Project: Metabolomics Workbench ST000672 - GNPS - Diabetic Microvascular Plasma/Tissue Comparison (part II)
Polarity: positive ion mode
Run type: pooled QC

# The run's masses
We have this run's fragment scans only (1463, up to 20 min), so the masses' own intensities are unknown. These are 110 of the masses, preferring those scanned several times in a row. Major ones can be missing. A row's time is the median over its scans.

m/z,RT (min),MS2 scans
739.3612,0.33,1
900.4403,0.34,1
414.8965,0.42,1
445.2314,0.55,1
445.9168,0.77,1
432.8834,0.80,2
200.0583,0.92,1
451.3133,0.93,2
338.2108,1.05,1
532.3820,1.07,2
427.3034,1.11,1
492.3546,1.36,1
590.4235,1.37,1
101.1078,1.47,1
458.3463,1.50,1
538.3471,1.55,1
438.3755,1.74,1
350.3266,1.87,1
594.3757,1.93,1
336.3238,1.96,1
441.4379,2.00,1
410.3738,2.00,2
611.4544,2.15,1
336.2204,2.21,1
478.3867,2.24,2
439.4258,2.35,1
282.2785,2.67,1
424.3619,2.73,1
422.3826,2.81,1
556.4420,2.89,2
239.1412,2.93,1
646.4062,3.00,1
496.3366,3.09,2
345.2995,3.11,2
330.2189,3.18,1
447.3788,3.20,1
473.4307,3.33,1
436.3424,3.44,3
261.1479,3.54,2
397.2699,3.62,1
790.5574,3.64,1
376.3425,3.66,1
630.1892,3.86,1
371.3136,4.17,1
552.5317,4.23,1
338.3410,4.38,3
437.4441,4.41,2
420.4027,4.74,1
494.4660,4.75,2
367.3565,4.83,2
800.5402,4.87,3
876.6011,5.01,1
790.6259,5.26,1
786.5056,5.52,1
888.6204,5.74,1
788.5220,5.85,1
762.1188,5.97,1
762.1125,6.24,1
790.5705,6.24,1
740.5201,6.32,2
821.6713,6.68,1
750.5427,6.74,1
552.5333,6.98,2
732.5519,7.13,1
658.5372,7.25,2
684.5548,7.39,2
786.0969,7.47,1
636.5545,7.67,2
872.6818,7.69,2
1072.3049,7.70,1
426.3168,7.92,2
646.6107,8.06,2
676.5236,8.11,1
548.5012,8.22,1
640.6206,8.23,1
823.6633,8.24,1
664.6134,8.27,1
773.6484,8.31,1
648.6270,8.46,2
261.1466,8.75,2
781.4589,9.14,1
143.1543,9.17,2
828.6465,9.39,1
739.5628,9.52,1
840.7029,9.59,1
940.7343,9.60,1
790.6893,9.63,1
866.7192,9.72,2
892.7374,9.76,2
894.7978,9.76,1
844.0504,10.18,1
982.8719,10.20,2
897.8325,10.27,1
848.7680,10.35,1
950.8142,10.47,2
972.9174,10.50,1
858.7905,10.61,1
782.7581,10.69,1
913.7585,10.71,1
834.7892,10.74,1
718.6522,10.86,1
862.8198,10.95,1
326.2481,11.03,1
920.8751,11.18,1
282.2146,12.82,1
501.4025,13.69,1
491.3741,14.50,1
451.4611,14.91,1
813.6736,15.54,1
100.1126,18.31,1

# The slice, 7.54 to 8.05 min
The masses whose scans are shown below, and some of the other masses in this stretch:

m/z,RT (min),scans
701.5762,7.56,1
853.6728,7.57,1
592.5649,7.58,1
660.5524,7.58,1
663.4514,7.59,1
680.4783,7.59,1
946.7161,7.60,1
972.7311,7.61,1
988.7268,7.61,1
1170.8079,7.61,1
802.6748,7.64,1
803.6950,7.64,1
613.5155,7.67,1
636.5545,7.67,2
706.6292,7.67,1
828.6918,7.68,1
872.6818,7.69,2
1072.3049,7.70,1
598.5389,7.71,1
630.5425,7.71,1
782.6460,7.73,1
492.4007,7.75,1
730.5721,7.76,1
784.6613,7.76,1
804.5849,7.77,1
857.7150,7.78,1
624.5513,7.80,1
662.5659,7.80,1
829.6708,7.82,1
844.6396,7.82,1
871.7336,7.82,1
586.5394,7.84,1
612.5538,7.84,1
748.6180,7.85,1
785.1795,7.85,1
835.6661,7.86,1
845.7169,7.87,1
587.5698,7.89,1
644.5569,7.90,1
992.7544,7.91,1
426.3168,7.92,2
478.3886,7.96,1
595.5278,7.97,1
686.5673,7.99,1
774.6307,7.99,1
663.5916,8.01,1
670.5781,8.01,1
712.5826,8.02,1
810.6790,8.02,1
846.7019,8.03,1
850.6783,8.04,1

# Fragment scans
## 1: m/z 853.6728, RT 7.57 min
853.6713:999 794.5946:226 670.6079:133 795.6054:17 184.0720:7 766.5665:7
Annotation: The ion is C47H95N2NaO7P+. This ion alone may not settle the call.

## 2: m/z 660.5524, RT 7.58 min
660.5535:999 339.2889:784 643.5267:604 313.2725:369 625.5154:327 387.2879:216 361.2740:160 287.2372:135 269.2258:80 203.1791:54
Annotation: [M+NH4]+ of DG 38:5, C41H70O5 (rule-based lipid annotation).
Peaks: 203.1791 C15H23+; 269.2258 C20H29+; 287.2372 C20H31O+; 313.2725 C19H37O3+; 339.2889 C21H39O3+; 361.2740 C23H37O3+; 387.2879 C25H39O3+; 625.5154 C41H69O4+ (H2O + NH3 lost); 643.5267 C41H71O5+ (NH3 lost); 660.5535 precursor

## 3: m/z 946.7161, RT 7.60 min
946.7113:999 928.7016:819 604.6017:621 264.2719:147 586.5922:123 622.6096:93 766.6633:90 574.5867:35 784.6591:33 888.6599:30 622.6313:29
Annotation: C52H99NO13, [M+H]+: Hex2Cer 40:1;O2 or an isomer (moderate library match). Belongs to dihexosylceramide.
Peaks: 586.5922 C40H76NO+; 604.6017 C40H78NO2+; 622.6096 C40H80NO3+; 946.7113 precursor

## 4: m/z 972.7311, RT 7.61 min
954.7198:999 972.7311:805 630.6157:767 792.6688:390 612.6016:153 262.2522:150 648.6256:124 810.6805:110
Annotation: A weak lead: Hex2Cer 42:2;O2, C54H101NO13, [M+H]+. (p = 0.57).
Peaks: 262.2522 C18H32N+; 630.6157 C42H80NO2+; 648.6256 C42H82NO3+; 792.6688 C48H90NO7+; 810.6805 C48H92NO8+; 954.7198 C54H100NO12+ (H2O lost); 972.7311 precursor

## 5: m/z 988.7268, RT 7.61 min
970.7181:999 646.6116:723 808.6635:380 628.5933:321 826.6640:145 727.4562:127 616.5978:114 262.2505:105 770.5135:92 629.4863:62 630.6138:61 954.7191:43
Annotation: A weak lead: Hex2Cer 42:2;O3, C54H101NO14, [M+H]+. (p = 0.62).
Peaks: 646.6116 C42H80NO3+; 826.6640 C44H92NO12+; 970.7181 C54H100NO13+ (H2O lost)

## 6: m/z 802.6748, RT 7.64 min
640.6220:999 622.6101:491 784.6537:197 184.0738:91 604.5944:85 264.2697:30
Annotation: Probably HexCer 40:0;O3, C46H91NO9, as [M+H]+. (p = 0.79).
Peaks: 622.6101 C40H80NO3+; 640.6220 C40H82NO4+

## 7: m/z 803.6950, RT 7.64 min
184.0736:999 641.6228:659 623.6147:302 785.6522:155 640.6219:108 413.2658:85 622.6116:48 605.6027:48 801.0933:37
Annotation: SM 41:0;O2, C46H95N2O6P, [M+H]+; sphingomyelin by its class-specific fragments.
Peaks: 184.0736 C5H15NO4P+; 605.6027 C44H77+; 622.6116 C40H80NO3+; 623.6147 C44H79O+

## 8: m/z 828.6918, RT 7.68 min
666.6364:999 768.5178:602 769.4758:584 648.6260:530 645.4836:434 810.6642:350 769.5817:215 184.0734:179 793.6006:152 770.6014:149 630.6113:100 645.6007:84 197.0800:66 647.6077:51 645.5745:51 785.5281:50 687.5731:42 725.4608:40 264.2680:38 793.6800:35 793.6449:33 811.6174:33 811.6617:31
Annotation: Lipid HexCer 42:1;O3 (C48H93NO9, [M+H]+); chains and positions are not fixed. (p = 0.90).
Peaks: 197.0800 C10H13O4+; 630.6113 C46H78+•; 645.6007 C39H81O6+; 648.6260 C42H82NO3+; 666.6364 C42H84NO4+; 687.5731 C40H79O8+

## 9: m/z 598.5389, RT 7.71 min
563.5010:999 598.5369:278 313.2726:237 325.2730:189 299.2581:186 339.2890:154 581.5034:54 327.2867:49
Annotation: [M+NH4]+ of DG 33:1, C36H68O5 (rule-based lipid annotation).
Peaks: 299.2581 C18H35O3+; 313.2726 C19H37O3+; 325.2730 C20H37O3+; 339.2890 C21H39O3+; 563.5010 C36H67O4+ (H2O + NH3 lost); 598.5369 precursor

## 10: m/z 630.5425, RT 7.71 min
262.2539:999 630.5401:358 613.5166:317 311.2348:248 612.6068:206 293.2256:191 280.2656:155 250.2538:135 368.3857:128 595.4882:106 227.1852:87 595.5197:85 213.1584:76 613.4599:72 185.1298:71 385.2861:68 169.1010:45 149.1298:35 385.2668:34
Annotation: A weak lead: Cer 38:2;O3, C38H73NO4, [M+Na]+. (p = 0.66).
Peaks: 169.1010 C13H13+; 250.2538 C17H32N+; 262.2539 C18H32N+; 613.5166 C38H70NaO4+ (NH3 lost); 630.5401 precursor

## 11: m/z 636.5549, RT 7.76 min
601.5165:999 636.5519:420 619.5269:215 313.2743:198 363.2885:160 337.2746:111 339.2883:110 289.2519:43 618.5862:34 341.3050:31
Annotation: Likely formula C39H70O5 ([M+NH4]+, ion C39H74NO5+). (p = 0.97). Likely class: Glycerolipids.
Peaks: 289.2519 C20H33O+; 313.2743 C19H37O3+; 337.2746 C21H37O3+; 339.2883 C21H39O3+; 363.2885 C23H39O3+; 601.5165 C39H69O4+ (H2O + NH3 lost); 619.5269 C39H71O5+ (NH3 lost); 636.5519 precursor

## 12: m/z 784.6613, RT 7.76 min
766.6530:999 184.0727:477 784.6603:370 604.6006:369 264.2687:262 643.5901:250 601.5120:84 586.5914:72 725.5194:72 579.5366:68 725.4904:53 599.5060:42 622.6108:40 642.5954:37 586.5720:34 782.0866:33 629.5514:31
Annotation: Neutral losses: H2O to 766.6530, C6H12O6 to 604.6006.

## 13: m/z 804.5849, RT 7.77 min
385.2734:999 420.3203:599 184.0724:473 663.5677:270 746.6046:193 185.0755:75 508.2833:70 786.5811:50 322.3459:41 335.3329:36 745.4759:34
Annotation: The ion is C47H83NO7P+. (p = 0.95). Likely class: Glycerophospholipids.
Peaks: 184.0724 C5H15NO4P+; 322.3459 C22H44N+; 508.2833 C27H43NO6P+; 786.5811 C47H81NO6P+ (H2O lost)

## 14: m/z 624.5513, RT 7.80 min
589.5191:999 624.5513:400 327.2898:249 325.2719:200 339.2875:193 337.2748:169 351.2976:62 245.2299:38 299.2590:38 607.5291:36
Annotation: DG 35:2, C38H70O5, [M+NH4]+; diacylglycerol by its class-specific fragments.
Peaks: 325.2719 C20H37O3+; 327.2898 C20H39O3+; 337.2748 C21H37O3+; 339.2875 C21H39O3+; 589.5191 C38H69O4+ (H2O + NH3 lost); 624.5513 precursor

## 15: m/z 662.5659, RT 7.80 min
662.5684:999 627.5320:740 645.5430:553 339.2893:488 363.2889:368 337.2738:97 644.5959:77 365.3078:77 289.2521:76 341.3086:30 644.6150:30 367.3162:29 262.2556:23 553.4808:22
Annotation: Fragments are those of a diacylglycerol. Mass fits DG 18:1_20:3, C41H72O5, as [M+NH4]+.
Peaks: 289.2521 C20H33O+; 337.2738 C21H37O3+; 339.2893 C21H39O3+; 363.2889 C23H39O3+; 627.5320 C41H71O4+ (H2O + NH3 lost); 645.5430 C41H73O5+ (NH3 lost); 662.5684 precursor

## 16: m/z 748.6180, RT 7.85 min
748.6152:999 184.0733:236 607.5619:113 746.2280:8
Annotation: [M+H]+ of PC O-34:0, C42H86NO7P (rule-based lipid annotation).
Peaks: 184.0733 C5H15NO4P+; 748.6152 precursor

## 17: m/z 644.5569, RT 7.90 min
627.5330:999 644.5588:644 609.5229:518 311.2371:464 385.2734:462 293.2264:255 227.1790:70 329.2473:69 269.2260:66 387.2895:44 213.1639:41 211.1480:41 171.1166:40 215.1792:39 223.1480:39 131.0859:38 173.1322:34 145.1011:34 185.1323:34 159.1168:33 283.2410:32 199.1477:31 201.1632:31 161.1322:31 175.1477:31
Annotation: Tentative composition C41H74NO4+.
Peaks: 211.1480 C16H19+; 213.1639 C16H21+; 227.1790 C17H23+; 269.2260 C20H29+; 293.2264 C22H29+; 311.2371 C22H31O+; 329.2473 C22H33O2+; 387.2895 C25H39O3+; 609.5229 C41H69O3+ (H2O + NH3 lost); 627.5330 C41H71O4+ (NH3 lost); 644.5588 precursor

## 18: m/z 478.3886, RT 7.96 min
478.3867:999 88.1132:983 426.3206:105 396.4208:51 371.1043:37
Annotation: The ion is C29H52NO4+. A better scan would help confirm this.

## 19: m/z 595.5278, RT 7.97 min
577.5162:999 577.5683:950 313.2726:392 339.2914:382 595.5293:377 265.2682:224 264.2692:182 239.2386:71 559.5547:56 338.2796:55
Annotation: Likely formula C37H70O5 ([M+H]+, ion C37H71O5+). (p = 0.97).
Peaks: 313.2726 C19H37O3+; 339.2914 C21H39O3+; 577.5162 C37H69O4+ (H2O lost); 595.5293 precursor

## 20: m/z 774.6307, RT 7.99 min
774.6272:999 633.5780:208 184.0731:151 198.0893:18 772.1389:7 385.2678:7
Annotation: Lipid: PC O-36:1 (C44H88NO7P, [M+H]+).
Peaks: 184.0731 C5H15NO4P+; 198.0893 C6H17NO4P+; 633.5780 C41H77O4+

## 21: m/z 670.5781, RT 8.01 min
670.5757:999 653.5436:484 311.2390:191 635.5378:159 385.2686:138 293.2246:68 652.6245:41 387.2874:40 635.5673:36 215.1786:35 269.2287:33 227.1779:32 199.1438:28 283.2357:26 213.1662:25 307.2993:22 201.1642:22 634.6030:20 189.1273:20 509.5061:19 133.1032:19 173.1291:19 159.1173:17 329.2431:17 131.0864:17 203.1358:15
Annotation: Tentative composition C43H76NO4+. A better scan would help confirm this.

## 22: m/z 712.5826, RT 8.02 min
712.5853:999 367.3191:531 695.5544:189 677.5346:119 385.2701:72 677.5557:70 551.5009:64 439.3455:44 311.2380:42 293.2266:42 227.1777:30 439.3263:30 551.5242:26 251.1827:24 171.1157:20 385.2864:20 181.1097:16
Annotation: Tentative composition C45H78NO5+.
Peaks: 293.2266 C22H29+; 311.2380 C22H31O+; 367.3191 C23H43O3+; 551.5009 C35H67O4+; 712.5853 precursor

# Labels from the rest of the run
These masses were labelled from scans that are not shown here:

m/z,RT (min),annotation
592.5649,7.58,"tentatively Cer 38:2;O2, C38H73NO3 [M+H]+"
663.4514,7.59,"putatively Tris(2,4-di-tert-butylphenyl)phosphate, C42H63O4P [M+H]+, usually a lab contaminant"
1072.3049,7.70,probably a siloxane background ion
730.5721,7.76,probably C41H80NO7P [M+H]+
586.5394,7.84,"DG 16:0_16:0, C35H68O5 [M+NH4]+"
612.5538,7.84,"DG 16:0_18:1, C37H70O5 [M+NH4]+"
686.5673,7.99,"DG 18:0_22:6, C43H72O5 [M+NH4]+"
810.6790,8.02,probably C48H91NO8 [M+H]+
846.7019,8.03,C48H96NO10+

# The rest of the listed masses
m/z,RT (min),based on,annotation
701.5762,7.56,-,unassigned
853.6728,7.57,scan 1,probably C47H95N2NaO7P+
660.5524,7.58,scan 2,"DG 38:5, C41H70O5 [M+NH4]+"
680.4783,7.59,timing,"probably [M+NH4]+ of the molecule that gives 663.4514 (putatively Tris(2,4-di-tert-butylphenyl)phosphate), usually a lab contaminant"
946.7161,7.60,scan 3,"tentatively Hex2Cer 40:1;O2 or an isomer, C52H99NO13 [M+H]+"
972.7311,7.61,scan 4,"tentatively Hex2Cer 42:2;O2, C54H101NO13 [M+H]+"
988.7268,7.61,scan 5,"tentatively Hex2Cer 42:2;O3, C54H101NO14 [M+H]+"
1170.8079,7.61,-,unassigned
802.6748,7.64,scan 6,"likely HexCer 40:0;O3, C46H91NO9 [M+H]+"
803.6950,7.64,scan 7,"SM 41:0;O2, C46H95N2O6P [M+H]+"
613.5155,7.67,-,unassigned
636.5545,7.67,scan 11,probably C39H70O5 [M+NH4]+
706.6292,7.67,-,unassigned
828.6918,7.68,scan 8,"HexCer 42:1;O3, C48H93NO9 [M+H]+"
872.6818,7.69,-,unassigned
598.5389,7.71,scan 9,"DG 33:1, C36H68O5 [M+NH4]+"
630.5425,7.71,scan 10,"tentatively Cer 38:2;O3, C38H73NO4 [M+Na]+"
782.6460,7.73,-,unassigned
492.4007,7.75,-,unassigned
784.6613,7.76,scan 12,unassigned
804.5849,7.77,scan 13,C47H83NO7P+
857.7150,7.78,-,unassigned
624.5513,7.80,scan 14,"DG 35:2, C38H70O5 [M+NH4]+"
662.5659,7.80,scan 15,"DG 18:1_20:3, C41H72O5 [M+NH4]+"
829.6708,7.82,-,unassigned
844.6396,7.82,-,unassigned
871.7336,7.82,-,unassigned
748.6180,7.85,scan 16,"PC O-34:0, C42H86NO7P [M+H]+"
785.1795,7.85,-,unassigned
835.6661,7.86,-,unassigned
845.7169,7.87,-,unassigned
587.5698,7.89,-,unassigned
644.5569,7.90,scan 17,tentatively C41H74NO4+
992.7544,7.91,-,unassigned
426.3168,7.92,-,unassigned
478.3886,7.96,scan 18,probably C29H52NO4+
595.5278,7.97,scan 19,probably C37H70O5 [M+H]+
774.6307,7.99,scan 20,"PC O-36:1, C44H88NO7P [M+H]+"
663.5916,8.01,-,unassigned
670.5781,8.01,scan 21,tentatively C43H76NO4+
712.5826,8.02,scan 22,tentatively C45H78NO5+
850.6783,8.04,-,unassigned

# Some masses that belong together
- At 7.59 min, 2 masses probably come from one molecule, putatively Tris(2,4-di-tert-butylphenyl)phosphate (C42H63O4P), usually a lab contaminant: 663.4514 [M+H]+ and 680.4783 [M+NH4]+.